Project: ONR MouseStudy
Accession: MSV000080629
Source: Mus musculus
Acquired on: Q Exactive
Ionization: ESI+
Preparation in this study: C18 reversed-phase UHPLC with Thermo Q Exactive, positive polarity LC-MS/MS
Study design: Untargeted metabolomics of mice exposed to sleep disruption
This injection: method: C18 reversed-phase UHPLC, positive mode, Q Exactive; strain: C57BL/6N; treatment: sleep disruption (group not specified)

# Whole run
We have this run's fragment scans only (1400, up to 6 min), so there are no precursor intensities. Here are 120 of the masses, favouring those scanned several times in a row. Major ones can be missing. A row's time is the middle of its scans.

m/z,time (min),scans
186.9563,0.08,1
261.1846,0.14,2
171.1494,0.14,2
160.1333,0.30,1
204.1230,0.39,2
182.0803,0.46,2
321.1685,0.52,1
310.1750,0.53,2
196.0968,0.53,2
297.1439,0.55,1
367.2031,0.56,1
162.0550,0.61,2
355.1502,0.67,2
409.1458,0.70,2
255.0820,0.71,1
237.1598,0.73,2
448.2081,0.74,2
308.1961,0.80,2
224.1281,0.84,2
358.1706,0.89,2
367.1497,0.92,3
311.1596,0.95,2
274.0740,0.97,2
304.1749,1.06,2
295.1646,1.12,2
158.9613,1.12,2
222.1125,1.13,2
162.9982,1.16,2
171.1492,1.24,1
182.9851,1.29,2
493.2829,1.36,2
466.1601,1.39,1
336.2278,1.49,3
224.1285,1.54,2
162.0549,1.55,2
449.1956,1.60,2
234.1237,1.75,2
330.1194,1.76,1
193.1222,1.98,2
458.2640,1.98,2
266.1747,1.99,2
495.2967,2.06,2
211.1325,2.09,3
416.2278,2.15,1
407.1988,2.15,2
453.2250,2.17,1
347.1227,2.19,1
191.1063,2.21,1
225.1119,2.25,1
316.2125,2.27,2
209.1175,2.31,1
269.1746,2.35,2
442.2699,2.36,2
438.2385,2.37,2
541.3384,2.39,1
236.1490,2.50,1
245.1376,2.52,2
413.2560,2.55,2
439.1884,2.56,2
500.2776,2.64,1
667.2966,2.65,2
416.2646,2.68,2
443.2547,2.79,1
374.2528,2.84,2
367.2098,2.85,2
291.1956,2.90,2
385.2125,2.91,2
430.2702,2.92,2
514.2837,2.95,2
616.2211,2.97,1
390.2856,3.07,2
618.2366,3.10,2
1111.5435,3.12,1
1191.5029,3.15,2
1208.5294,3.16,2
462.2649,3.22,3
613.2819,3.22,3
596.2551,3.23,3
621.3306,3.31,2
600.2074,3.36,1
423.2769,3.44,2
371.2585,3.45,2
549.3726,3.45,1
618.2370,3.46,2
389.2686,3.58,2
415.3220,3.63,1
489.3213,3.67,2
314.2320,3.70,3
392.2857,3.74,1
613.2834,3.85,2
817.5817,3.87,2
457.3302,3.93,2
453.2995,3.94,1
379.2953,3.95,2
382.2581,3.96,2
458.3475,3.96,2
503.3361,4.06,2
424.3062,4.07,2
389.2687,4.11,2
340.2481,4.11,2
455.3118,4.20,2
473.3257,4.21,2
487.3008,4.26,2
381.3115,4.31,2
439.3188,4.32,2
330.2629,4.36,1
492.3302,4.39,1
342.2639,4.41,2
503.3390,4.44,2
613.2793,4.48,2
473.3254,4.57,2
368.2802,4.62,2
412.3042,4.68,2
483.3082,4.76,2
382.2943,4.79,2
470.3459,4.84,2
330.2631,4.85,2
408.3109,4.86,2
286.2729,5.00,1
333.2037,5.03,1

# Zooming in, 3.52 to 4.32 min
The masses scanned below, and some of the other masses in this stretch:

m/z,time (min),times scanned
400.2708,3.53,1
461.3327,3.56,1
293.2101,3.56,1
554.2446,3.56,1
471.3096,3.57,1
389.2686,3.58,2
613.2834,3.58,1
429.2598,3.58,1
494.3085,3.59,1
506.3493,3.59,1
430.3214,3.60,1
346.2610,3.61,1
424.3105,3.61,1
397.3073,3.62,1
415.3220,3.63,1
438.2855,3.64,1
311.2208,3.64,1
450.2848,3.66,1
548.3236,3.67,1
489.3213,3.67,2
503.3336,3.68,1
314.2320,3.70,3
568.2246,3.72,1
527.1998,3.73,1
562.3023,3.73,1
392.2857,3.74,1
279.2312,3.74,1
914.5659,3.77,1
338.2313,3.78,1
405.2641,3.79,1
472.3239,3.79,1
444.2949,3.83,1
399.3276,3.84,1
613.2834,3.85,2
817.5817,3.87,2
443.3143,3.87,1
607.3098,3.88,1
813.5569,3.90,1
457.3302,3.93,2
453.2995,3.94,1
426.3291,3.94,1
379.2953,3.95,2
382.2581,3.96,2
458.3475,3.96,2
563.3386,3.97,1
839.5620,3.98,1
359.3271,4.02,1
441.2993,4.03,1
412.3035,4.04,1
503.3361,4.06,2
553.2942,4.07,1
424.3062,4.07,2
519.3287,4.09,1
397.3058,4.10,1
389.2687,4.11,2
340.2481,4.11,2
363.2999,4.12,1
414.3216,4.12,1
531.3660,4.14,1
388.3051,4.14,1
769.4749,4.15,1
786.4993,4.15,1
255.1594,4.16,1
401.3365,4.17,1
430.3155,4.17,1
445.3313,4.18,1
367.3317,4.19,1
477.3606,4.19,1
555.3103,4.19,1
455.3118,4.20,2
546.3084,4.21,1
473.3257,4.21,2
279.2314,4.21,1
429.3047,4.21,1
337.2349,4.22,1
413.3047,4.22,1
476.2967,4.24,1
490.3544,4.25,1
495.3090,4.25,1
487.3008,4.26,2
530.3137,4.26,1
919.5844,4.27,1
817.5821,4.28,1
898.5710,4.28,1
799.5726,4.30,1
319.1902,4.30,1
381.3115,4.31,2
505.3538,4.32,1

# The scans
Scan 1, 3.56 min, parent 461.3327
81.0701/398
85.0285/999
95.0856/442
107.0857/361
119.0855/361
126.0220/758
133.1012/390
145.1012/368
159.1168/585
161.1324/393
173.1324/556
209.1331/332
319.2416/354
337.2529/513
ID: By mass alone: 173.1324 C13H17+, 161.1324 C12H17+, 159.1168 C12H15+, 145.1012 C11H13+, 119.0855 C9H11+, 107.0857 C8H11+, 95.0856 C7H11+, 85.0285 C4H5O2+, 81.0701 C6H9+. No confident formula. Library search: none.

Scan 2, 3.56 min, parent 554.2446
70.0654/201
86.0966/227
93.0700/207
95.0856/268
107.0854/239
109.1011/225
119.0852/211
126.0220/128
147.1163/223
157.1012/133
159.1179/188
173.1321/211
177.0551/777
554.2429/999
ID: By mass alone: 173.1321 C13H17+, 159.1179 C12H15+, 157.1012 C12H13+, 147.1163 C11H15+, 119.0852 C9H11+, 109.1011 C8H13+, 107.0854 C8H11+, 95.0856 C7H11+, 93.0700 C7H9+, 86.0966 C5H12N+, 70.0654 C4H8N+. Often a marker: 86.0966 (leucine or isoleucine immonium), 70.0654 (proline immonium); isomers are possible. No confident formula. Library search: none.

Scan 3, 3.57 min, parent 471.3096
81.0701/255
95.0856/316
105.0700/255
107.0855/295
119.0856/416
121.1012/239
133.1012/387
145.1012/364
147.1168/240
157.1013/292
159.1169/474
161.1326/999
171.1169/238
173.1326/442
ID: Ion C29H43O5+, likely [M+H]+ of C29H42O5; structure open.
Peak formulas, by exact mass: 81.0701: C6H9+; 95.0856: C7H11+; 105.0700: C8H9+; 107.0855: C8H11+; 119.0856: C9H11+; 145.1012: C11H13+; 147.1168: C11H15+; 157.1013: C12H13+; 159.1169: C12H15+; 161.1326: C12H17+; 171.1169: C13H15+; 173.1326: C13H17+

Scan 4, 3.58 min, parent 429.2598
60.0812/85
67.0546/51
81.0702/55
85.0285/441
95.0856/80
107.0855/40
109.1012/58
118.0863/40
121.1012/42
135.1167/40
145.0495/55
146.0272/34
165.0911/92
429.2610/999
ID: Ion C24H38NaO5+, likely [M+Na]+ of C24H38O5; structure open. A better scan would help confirm this.
Peak formulas, by exact mass: 67.0546: C5H7+; 81.0702: C6H9+; 85.0285: C4H5O2+; 95.0856: C7H11+; 107.0855: C8H11+; 109.1012: C8H13+; 135.1167: C10H15+; 145.0495: C6H9O4+; 165.0911: C10H13O2+; 429.2610: C24H38NaO5+ (precursor)

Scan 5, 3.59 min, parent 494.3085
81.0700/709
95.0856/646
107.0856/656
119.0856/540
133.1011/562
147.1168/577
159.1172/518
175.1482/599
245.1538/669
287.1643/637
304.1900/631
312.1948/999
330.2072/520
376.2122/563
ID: Tentative composition C27H44NO7+. A better scan would help confirm this.
Peak formulas, by exact mass: 81.0700: C6H9+; 95.0856: C7H11+; 107.0856: C8H11+; 119.0856: C9H11+; 147.1168: C11H15+; 159.1172: C12H15+; 175.1482: C13H19+; 245.1538: C16H21O2+; 287.1643: C18H23O3+; 304.1900: C18H26NO3+; 312.1948: C17H28O5+•; 330.2072: C20H28NO3+; 376.2122: C21H30NO5+

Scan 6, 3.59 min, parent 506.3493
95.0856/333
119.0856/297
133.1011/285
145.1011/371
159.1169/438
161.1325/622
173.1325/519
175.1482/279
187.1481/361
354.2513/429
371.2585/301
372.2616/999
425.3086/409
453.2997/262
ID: Tentative composition C29H48NO6+. A better scan would help confirm this.
Peak formulas, by exact mass: 95.0856: C7H11+; 119.0856: C9H11+; 145.1011: C11H13+; 159.1169: C12H15+; 161.1325: C12H17+; 173.1325: C13H17+; 175.1482: C13H19+; 187.1481: C14H19+; 371.2585: C24H35O3+; 453.2997: C29H41O4+

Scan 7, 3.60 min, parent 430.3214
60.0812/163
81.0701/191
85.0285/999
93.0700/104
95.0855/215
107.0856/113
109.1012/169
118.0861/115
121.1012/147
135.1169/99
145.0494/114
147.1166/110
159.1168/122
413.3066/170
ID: By mass alone: 159.1168 C12H15+, 147.1166 C11H15+, 135.1169 C10H15+, 118.0861 C5H12NO2+, 109.1012 C8H13+, 107.0856 C8H11+, 95.0855 C7H11+, 93.0700 C7H9+, 85.0285 C4H5O2+, 81.0701 C6H9+, 60.0812 C3H10N+. Often a marker: 85.0285 (the acylcarnitine marker); isomers are possible. No confident formula. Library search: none.

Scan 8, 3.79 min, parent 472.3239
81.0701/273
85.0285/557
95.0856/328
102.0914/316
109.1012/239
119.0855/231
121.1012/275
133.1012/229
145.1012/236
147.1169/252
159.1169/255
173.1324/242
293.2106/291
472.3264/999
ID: Composition C25H46NO7+; not identified further. Class: Fatty Acyls.
Peak formulas, by exact mass: 81.0701: C6H9+; 85.0285: C4H5O2+; 95.0856: C7H11+; 102.0914: C5H12NO+; 109.1012: C8H13+; 119.0855: C9H11+; 145.1012: C11H13+; 147.1169: C11H15+; 159.1169: C12H15+; 173.1324: C13H17+; 293.2106: C18H29O3+; 472.3264: C25H46NO7+ (precursor)

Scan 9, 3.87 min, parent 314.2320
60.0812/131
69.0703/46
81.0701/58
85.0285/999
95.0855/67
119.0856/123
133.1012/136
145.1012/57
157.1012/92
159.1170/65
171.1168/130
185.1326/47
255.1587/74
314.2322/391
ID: CAR 10:1, C17H31NO4, [M+H]+; acylcarnitine by its class-specific fragments.
Peak formulas, by exact mass: 60.0812: C3H10N+; 69.0703: C5H9+; 81.0701: C6H9+; 85.0285: C4H5O2+; 95.0855: C7H11+; 119.0856: C9H11+; 145.1012: C11H13+; 157.1012: C12H13+; 159.1170: C12H15+; 171.1168: C13H15+; 185.1326: C14H17+; 255.1587: C14H23O4+; 314.2322: C17H32NO4+ (precursor)

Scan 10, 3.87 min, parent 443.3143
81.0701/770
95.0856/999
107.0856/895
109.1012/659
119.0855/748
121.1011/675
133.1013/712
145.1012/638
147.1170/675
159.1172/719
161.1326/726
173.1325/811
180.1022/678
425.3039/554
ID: Level 3: related to the [M+H-H2O]+ ion of Asiatic Acid, CC1CCC2(C(=O)O)CCC3(C)C(=CCC4C5(C)CC(O)C(O)C(C)(CO)C5CCC43C)C2C1C, with -C2H4 (-28.0313 Da). (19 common, 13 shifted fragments) Ion formula C28H43O4+. The scaffold is a hypothesis.
Peak formulas, by exact mass: 81.0701: C6H9+; 95.0856: C7H11+; 107.0856: C8H11+; 109.1012: C8H13+; 119.0855: C9H11+; 145.1012: C11H13+; 147.1170: C11H15+; 159.1172: C12H15+; 161.1326: C12H17+; 173.1325: C13H17+; 425.3039: C28H41O3+

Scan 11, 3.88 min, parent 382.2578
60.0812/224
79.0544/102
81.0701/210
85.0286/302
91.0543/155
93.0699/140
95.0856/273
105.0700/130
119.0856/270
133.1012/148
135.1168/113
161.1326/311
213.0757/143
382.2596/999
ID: CAR 14:3;O, C21H35NO5, [M+H]+; acylcarnitine by its class-specific fragments. Only the carbons, unsaturation and extra oxygens of the chain are known.
Peak formulas, by exact mass: 60.0812: C3H10N+; 79.0544: C6H7+; 81.0701: C6H9+; 85.0286: C4H5O2+; 91.0543: C7H7+; 93.0699: C7H9+; 95.0856: C7H11+; 105.0700: C8H9+; 119.0856: C9H11+; 135.1168: C10H15+; 161.1326: C12H17+; 213.0757: C10H13O5+; 382.2596: C21H36NO5+ (precursor)

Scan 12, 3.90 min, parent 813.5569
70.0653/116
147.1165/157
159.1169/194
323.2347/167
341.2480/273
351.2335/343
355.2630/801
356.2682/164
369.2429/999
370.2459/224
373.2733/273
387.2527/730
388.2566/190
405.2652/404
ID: By mass alone: 159.1169 C12H15+, 147.1165 C11H15+, 70.0653 C4H8N+. No confident formula. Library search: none.

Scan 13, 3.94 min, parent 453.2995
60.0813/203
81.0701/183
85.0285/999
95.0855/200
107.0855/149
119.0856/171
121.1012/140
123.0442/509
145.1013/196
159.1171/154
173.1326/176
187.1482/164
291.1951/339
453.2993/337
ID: Composition C29H41O4+; not identified further. Another ion of the same compound would help confirm this.
Peak formulas, by exact mass: 81.0701: C6H9+; 85.0285: C4H5O2+; 95.0855: C7H11+; 107.0855: C8H11+; 119.0856: C9H11+; 123.0442: C7H7O2+; 145.1013: C11H13+; 159.1171: C12H15+; 173.1326: C13H17+; 187.1482: C14H19+; 291.1951: C18H27O3+; 453.2993: C29H41O4+ (precursor)

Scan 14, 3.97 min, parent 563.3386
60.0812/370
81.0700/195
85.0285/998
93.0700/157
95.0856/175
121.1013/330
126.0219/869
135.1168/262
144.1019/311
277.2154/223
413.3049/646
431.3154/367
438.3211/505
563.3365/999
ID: Ion C27H51N2O8S+, likely [M+H]+ of C27H50N2O8S; structure open.
Candidates for C27H50N2O8S [M+H]+, with the chance of each: 0.19 C[N+](C)(C)CC(CC(=O)[O-])OC(=O)CCCCCCCC=CCCCCCCCC(=O)NCCS(=O)(=O)O (in silico); 0.81 none of these
Peak formulas, by exact mass: 60.0812: C3H10N+; 81.0700: C6H9+; 85.0285: C4H5O2+; 93.0700: C7H9+; 95.0856: C7H11+; 126.0219: C2H8NO3S+; 135.1168: C10H15+; 144.1019: C7H14NO2+; 277.2154: C18H29O2+; 438.3211: C25H44NO5+; 563.3365: C27H51N2O8S+ (precursor)

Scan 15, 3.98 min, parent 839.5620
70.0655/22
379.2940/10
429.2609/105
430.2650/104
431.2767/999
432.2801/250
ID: Composition C48H80NaO10+; not identified further. Class: Steroids and steroid derivatives.

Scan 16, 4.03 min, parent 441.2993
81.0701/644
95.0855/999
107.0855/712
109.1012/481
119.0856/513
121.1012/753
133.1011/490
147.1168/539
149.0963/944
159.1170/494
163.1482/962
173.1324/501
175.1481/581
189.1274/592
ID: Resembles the [M+H]+ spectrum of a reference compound (CC1(C(=O)O)CCC2(C)CCC3(C)C(=C2C1)CC(=O)C1C2(C)CCC(=O)C(C)(C)C2CCC13C, m/z 469.3312); the precursor differs by -C2H4. 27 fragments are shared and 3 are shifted. Ion C28H41O4+, neutral C28H40O4. Treat the relationship as a lead only.
Peak formulas, by exact mass: 81.0701: C6H9+; 95.0855: C7H11+; 107.0855: C8H11+; 109.1012: C8H13+; 119.0856: C9H11+; 147.1168: C11H15+; 149.0963: C10H13O+; 159.1170: C12H15+; 163.1482: C12H19+; 173.1324: C13H17+; 175.1481: C13H19+; 189.1274: C13H17O+

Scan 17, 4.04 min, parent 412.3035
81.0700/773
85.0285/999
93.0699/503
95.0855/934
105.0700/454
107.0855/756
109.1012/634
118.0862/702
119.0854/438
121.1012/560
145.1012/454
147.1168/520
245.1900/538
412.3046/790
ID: Level 3: CAR 16:2;O | C23H41NO5 | [M+H]+. The places of the oxygens and of any double bond are not determined.
Peak formulas, by exact mass: 81.0700: C6H9+; 85.0285: C4H5O2+; 93.0699: C7H9+; 95.0855: C7H11+; 105.0700: C8H9+; 107.0855: C8H11+; 109.1012: C8H13+; 118.0862: C5H12NO2+; 119.0854: C9H11+; 145.1012: C11H13+; 147.1168: C11H15+; 412.3046: C23H42NO5+ (precursor)

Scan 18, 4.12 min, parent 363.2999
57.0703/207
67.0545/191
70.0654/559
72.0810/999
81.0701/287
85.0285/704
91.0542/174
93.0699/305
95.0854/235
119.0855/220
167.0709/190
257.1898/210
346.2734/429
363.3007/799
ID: Tentative composition C22H39N2O2+.
Peak formulas, by exact mass: 57.0703: C4H9+; 67.0545: C5H7+; 70.0654: C4H8N+; 72.0810: C4H10N+; 81.0701: C6H9+; 85.0285: C4H5O2+; 91.0542: C7H7+; 93.0699: C7H9+; 95.0854: C7H11+; 119.0855: C9H11+; 346.2734: C22H36NO2+; 363.3007: C22H39N2O2+ (precursor)

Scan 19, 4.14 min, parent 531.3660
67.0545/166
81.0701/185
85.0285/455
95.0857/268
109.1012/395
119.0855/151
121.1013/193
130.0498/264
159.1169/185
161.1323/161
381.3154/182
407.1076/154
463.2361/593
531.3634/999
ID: By mass alone: 161.1323 C12H17+, 159.1169 C12H15+, 130.0498 C5H8NO3+, 119.0855 C9H11+, 109.1012 C8H13+, 95.0857 C7H11+, 85.0285 C4H5O2+, 81.0701 C6H9+, 67.0545 C5H7+. No confident formula. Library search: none.

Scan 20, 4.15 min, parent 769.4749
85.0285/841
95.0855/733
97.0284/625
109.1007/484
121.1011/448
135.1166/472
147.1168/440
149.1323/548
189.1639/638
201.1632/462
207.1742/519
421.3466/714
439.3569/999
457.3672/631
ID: By mass alone: 149.1323 C11H17+, 147.1168 C11H15+, 135.1166 C10H15+, 109.1007 C8H13+, 95.0855 C7H11+, 85.0285 C4H5O2+. No confident formula. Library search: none.

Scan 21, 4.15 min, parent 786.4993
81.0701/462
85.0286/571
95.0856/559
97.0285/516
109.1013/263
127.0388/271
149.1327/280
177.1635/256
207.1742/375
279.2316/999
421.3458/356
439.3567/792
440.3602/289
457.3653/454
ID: Composition C41H72NO13+; not identified further. Class: Prenol lipids. A better scan would help confirm this.
Peak formulas, by exact mass: 81.0701: C6H9+; 85.0286: C4H5O2+; 95.0856: C7H11+; 97.0285: C5H5O2+; 109.1013: C8H13+; 127.0388: C6H7O3+; 149.1327: C11H17+; 177.1635: C13H21+; 207.1742: C14H23O+; 279.2316: C18H31O2+; 421.3458: C30H45O+; 439.3567: C30H47O2+; 457.3653: C30H49O3+

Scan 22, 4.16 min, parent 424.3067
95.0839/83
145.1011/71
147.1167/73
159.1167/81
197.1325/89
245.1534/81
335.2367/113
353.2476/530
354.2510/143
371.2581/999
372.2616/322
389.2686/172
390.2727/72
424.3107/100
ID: Likely 3-Dehydrocholic acid, CC(CCC(=O)O)C1CCC2C3C(O)CC4CC(=O)CCC4(C)C3CC(O)C12C or a close isomer (C24H38O5, [M+NH4]+). Class: Steroids and steroid derivatives.
Candidates for C24H38O5 [M+NH4]+, with the chance of each: 0.38 3-Dehydrocholic acid, CC(CCC(=O)O)C1CCC2C3C(O)CC4CC(=O)CCC4(C)C3CC(O)C12C; 0.62 none of these
Peak formulas, by exact mass: 145.1011: C11H13+; 147.1167: C11H15+; 159.1167: C12H15+; 197.1325: C15H17+; 335.2367: C24H31O+; 353.2476: C24H33O2+; 371.2581: C24H35O3+; 389.2686: C24H37O4+; 424.3107: C24H42NO5+ (precursor)

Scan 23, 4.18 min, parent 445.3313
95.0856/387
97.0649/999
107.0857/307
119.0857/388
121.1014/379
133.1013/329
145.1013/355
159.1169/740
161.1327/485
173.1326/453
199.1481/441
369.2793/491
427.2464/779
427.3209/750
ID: Ion C28H45O4+, likely [M+H]+ of C28H44O4; structure open.
Peak formulas, by exact mass: 95.0856: C7H11+; 97.0649: C6H9O+; 107.0857: C8H11+; 119.0857: C9H11+; 145.1013: C11H13+; 159.1169: C12H15+; 161.1327: C12H17+; 173.1326: C13H17+; 199.1481: C15H19+; 369.2793: C25H37O2+; 427.3209: C28H43O3+

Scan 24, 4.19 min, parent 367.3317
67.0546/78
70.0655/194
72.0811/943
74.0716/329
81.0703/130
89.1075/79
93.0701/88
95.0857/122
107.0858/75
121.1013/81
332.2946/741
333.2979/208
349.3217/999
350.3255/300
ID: Composition C22H43N2O2+; not identified further.
Peak formulas, by exact mass: 67.0546: C5H7+; 70.0655: C4H8N+; 72.0811: C4H10N+; 81.0703: C6H9+; 89.1075: C4H13N2+; 93.0701: C7H9+; 95.0857: C7H11+; 107.0858: C8H11+; 332.2946: C22H38NO+; 349.3217: C22H41N2O+

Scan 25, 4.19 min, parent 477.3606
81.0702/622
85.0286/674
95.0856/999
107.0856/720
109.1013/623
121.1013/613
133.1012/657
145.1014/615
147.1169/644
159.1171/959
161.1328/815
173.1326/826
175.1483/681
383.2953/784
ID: Formula candidates: C29H49O5+ 0.56; C26H53O5S+ 0.40. Assuming C29H49O5+: peaks explained: 383.2953 C26H39O2+, 175.1483 C13H19+, 173.1326 C13H17+, 161.1328 C12H17+, 159.1171 C12H15+, 147.1169 C11H15+, 145.1014 C11H13+, 109.1013 C8H13+, 107.0856 C8H11+, 95.0856 C7H11+, 85.0286 C4H5O2+, 81.0702 C6H9+. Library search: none.

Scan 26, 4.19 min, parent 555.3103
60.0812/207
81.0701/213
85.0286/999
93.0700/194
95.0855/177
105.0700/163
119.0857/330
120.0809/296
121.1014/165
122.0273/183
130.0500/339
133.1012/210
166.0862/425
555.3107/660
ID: By mass alone: 130.0500 C5H8NO3+, 120.0809 C8H10N+, 119.0857 C9H11+, 105.0700 C8H9+, 95.0855 C7H11+, 93.0700 C7H9+, 85.0286 C4H5O2+, 81.0701 C6H9+, 60.0812 C3H10N+. Often a marker: 120.0809 (phenylalanine immonium), 85.0286 (the acylcarnitine marker); isomers are possible. No confident formula. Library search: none.

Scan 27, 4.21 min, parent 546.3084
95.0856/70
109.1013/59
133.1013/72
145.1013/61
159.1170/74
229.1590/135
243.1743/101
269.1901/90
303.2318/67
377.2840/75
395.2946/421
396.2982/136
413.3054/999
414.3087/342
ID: Tentative composition C27H48NO8S+.

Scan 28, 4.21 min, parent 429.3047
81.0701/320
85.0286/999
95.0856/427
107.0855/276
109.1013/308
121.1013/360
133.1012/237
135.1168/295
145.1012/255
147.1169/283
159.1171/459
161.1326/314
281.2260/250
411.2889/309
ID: Tentative composition C21H41N4O5+. This spectrum alone may not be enough to confirm it.
Peak formulas, by exact mass: 81.0701: C6H9+; 85.0286: C4H5O2+; 95.0856: C7H11+; 107.0855: C8H11+; 109.1013: C8H13+; 135.1168: C10H15+; 145.1012: C11H13+; 147.1169: C11H15+; 159.1171: C12H15+; 161.1326: C12H17+

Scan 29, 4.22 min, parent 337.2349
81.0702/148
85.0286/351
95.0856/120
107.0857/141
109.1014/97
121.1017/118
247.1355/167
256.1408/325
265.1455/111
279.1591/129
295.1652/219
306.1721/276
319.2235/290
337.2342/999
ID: Ion C18H34NaO4+, likely [M+Na]+ of C18H34O4; structure open. A better scan would help confirm this.
Peak formulas, by exact mass: 81.0702: C6H9+; 85.0286: C4H5O2+; 95.0856: C7H11+; 107.0857: C8H11+; 109.1014: C8H13+; 319.2235: C18H32NaO3+; 337.2342: C18H34NaO4+ (precursor)

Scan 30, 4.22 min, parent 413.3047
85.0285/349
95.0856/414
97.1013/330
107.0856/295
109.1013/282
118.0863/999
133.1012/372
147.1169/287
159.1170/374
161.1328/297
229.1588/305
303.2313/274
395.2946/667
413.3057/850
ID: Composition C27H41O3+; not identified further. Class: Steroids and steroid derivatives.
Candidates for C27H40O3 [M+H]+, with the chance of each: 0.10 Calcipotriol, C=C1C(=CC=C2CCCC3(C)C2CCC3C(C)C=CC(O)C2CC2)CC(O)CC1O; 0.90 none of these
Peak formulas, by exact mass: 85.0285: C4H5O2+; 95.0856: C7H11+; 97.1013: C7H13+; 107.0856: C8H11+; 109.1013: C8H13+; 147.1169: C11H15+; 159.1170: C12H15+; 161.1328: C12H17+; 229.1588: C16H21O+; 303.2313: C20H31O2+; 395.2946: C27H39O2+; 413.3057: C27H41O3+ (precursor)

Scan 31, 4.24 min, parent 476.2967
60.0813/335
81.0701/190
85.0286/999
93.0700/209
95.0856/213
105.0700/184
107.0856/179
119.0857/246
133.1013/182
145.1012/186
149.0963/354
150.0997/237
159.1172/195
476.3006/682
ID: A weak lead: CAR 20:6;O2, C27H41NO6, [M+H]+.
Peak formulas, by exact mass: 60.0813: C3H10N+; 81.0701: C6H9+; 85.0286: C4H5O2+; 93.0700: C7H9+; 95.0856: C7H11+; 105.0700: C8H9+; 107.0856: C8H11+; 119.0857: C9H11+; 145.1012: C11H13+; 149.0963: C10H13O+; 159.1172: C12H15+; 476.3006: C27H42NO6+ (precursor)

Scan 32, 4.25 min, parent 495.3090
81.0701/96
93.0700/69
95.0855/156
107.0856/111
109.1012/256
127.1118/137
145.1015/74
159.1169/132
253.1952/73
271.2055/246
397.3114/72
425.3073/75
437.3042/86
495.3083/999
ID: Tentative composition C29H44NaO5+.
Peak formulas, by exact mass: 81.0701: C6H9+; 93.0700: C7H9+; 95.0855: C7H11+; 107.0856: C8H11+; 109.1012: C8H13+; 127.1118: C8H15O+; 145.1015: C11H13+; 159.1169: C12H15+; 253.1952: C19H25+; 271.2055: C19H27O+; 397.3114: C27H41O2+; 425.3073: C28H41O3+; 495.3083: C29H44NaO5+ (precursor)

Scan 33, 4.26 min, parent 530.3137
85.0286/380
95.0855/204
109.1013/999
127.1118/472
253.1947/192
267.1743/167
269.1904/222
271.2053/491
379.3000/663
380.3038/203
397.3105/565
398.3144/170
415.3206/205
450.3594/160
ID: Neutral losses: SO3 to 450.3594. By mass alone: 109.1013 C8H13+, 95.0855 C7H11+, 85.0286 C4H5O2+. No confident formula. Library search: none.

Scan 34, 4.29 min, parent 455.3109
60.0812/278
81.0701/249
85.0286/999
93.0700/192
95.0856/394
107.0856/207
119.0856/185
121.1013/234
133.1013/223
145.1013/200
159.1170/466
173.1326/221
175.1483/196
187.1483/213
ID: Tentative composition C27H44NaO4+.
Candidates for C27H44O4 [M+Na]+, with the chance of each: 0.47 Calcitetrol, C=C1C(=CC=C2CCCC3(C)C2CCC3C(C)CCC(O)C(C)(C)O)CC(O)CC1O; 0.53 none of these
Peak formulas, by exact mass: 81.0701: C6H9+; 85.0286: C4H5O2+; 93.0700: C7H9+; 95.0856: C7H11+; 107.0856: C8H11+; 119.0856: C9H11+; 145.1013: C11H13+; 159.1170: C12H15+; 173.1326: C13H17+; 175.1483: C13H19+; 187.1483: C14H19+

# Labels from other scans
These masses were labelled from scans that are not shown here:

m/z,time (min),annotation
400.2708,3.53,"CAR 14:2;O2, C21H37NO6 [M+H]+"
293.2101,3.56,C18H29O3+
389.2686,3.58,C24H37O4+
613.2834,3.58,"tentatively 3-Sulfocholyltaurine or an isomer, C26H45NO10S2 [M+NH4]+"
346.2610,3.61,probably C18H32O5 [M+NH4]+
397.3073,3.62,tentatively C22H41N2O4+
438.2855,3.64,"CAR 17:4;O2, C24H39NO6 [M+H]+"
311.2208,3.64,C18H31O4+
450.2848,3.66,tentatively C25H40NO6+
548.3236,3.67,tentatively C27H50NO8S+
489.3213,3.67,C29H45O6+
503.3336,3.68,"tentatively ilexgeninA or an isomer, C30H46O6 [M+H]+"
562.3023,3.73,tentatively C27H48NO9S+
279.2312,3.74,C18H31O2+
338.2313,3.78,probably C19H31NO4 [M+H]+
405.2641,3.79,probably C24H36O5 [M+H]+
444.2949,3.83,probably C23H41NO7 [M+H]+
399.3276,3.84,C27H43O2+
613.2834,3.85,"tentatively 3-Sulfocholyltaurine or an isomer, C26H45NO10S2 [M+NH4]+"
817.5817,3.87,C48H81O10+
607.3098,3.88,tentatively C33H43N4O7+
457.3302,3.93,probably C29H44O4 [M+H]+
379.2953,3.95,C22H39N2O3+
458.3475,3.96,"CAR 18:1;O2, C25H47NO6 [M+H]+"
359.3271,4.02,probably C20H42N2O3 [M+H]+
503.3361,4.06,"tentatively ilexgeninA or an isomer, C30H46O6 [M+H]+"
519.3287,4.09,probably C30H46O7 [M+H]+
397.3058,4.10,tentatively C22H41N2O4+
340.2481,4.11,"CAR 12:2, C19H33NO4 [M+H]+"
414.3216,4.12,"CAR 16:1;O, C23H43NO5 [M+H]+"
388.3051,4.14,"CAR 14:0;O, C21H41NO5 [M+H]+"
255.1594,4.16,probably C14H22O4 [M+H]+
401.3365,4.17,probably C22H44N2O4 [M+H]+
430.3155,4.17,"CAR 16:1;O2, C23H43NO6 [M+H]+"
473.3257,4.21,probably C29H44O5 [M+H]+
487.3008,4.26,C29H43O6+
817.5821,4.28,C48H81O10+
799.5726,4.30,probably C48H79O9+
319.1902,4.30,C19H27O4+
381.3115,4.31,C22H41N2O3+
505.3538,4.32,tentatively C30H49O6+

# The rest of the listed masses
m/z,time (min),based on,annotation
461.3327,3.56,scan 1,unlabelled
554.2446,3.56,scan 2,unlabelled
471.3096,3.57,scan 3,probably C29H42O5 [M+H]+
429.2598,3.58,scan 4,probably C24H38O5 [M+Na]+
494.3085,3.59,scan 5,tentatively C27H44NO7+
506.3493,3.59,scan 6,tentatively C29H48NO6+
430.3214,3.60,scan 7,unlabelled
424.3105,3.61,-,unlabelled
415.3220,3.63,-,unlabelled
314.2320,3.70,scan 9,"CAR 10:1, C17H31NO4 [M+H]+"
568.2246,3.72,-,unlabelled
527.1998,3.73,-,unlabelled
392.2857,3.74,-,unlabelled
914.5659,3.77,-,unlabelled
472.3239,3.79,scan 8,C25H46NO7+
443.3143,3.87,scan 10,C28H43O4+
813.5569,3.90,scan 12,unlabelled
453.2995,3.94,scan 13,probably C29H41O4+
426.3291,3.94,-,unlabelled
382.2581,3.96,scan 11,"CAR 14:3;O, C21H35NO5 [M+H]+"
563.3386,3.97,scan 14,probably C27H50N2O8S [M+H]+
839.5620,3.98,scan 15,C48H80NaO10+
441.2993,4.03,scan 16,probably C28H40O4 [M+H]+
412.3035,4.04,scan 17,"CAR 16:2;O, C23H41NO5 [M+H]+"
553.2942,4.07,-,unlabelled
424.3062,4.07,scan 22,"likely 3-Dehydrocholic acid or an isomer, C24H38O5 [M+NH4]+"
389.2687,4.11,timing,probably [M+H-H2O]+ of the molecule that gives 424.3062 (likely 3-Dehydrocholic acid or an isomer)
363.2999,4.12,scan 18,tentatively C22H39N2O2+
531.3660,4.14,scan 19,unlabelled
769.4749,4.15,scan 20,unlabelled
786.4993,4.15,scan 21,probably C41H72NO13+
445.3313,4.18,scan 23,probably C28H44O4 [M+H]+
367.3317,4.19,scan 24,C22H43N2O2+
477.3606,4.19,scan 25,unlabelled
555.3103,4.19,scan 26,unlabelled
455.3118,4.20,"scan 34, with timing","tentatively C27H44NaO4+, though it may just be [M+H-H2O]+ of the molecule that gives 473.3257 (C29H44O5)"
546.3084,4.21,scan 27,tentatively C27H48NO8S+
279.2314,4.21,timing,probably [M+H-2H2O]+ of the molecule that gives 337.2349 (C18H34O4)
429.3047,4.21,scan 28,tentatively C21H41N4O5+
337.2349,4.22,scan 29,probably C18H34O4 [M+Na]+
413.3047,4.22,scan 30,C27H41O3+
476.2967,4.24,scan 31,"tentatively CAR 20:6;O2, C27H41NO6 [M+H]+"
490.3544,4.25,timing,probably [M+NH4]+ of the molecule that gives 473.3257 (C29H44O5)
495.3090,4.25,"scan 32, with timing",probably [M+Na]+ of the molecule that gives 473.3257 (C29H44O5)
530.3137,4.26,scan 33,unlabelled
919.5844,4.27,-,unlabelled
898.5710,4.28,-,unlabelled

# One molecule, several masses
- At 4.07 min, 2 masses probably come from one molecule, likely 3-Dehydrocholic acid or an isomer (C24H38O5): 424.3062 [M+NH4]+ and 389.2687 [M+H-H2O]+.
- At 4.21 min, 3 masses probably come from one molecule, C29H44O5: 473.3257 [M+H]+, 495.3090 [M+Na]+ and 490.3544 [M+NH4]+.
- At 4.22 min, 2 masses probably come from one molecule, C18H34O4: 337.2349 [M+Na]+ and 279.2314 [M+H-2H2O]+.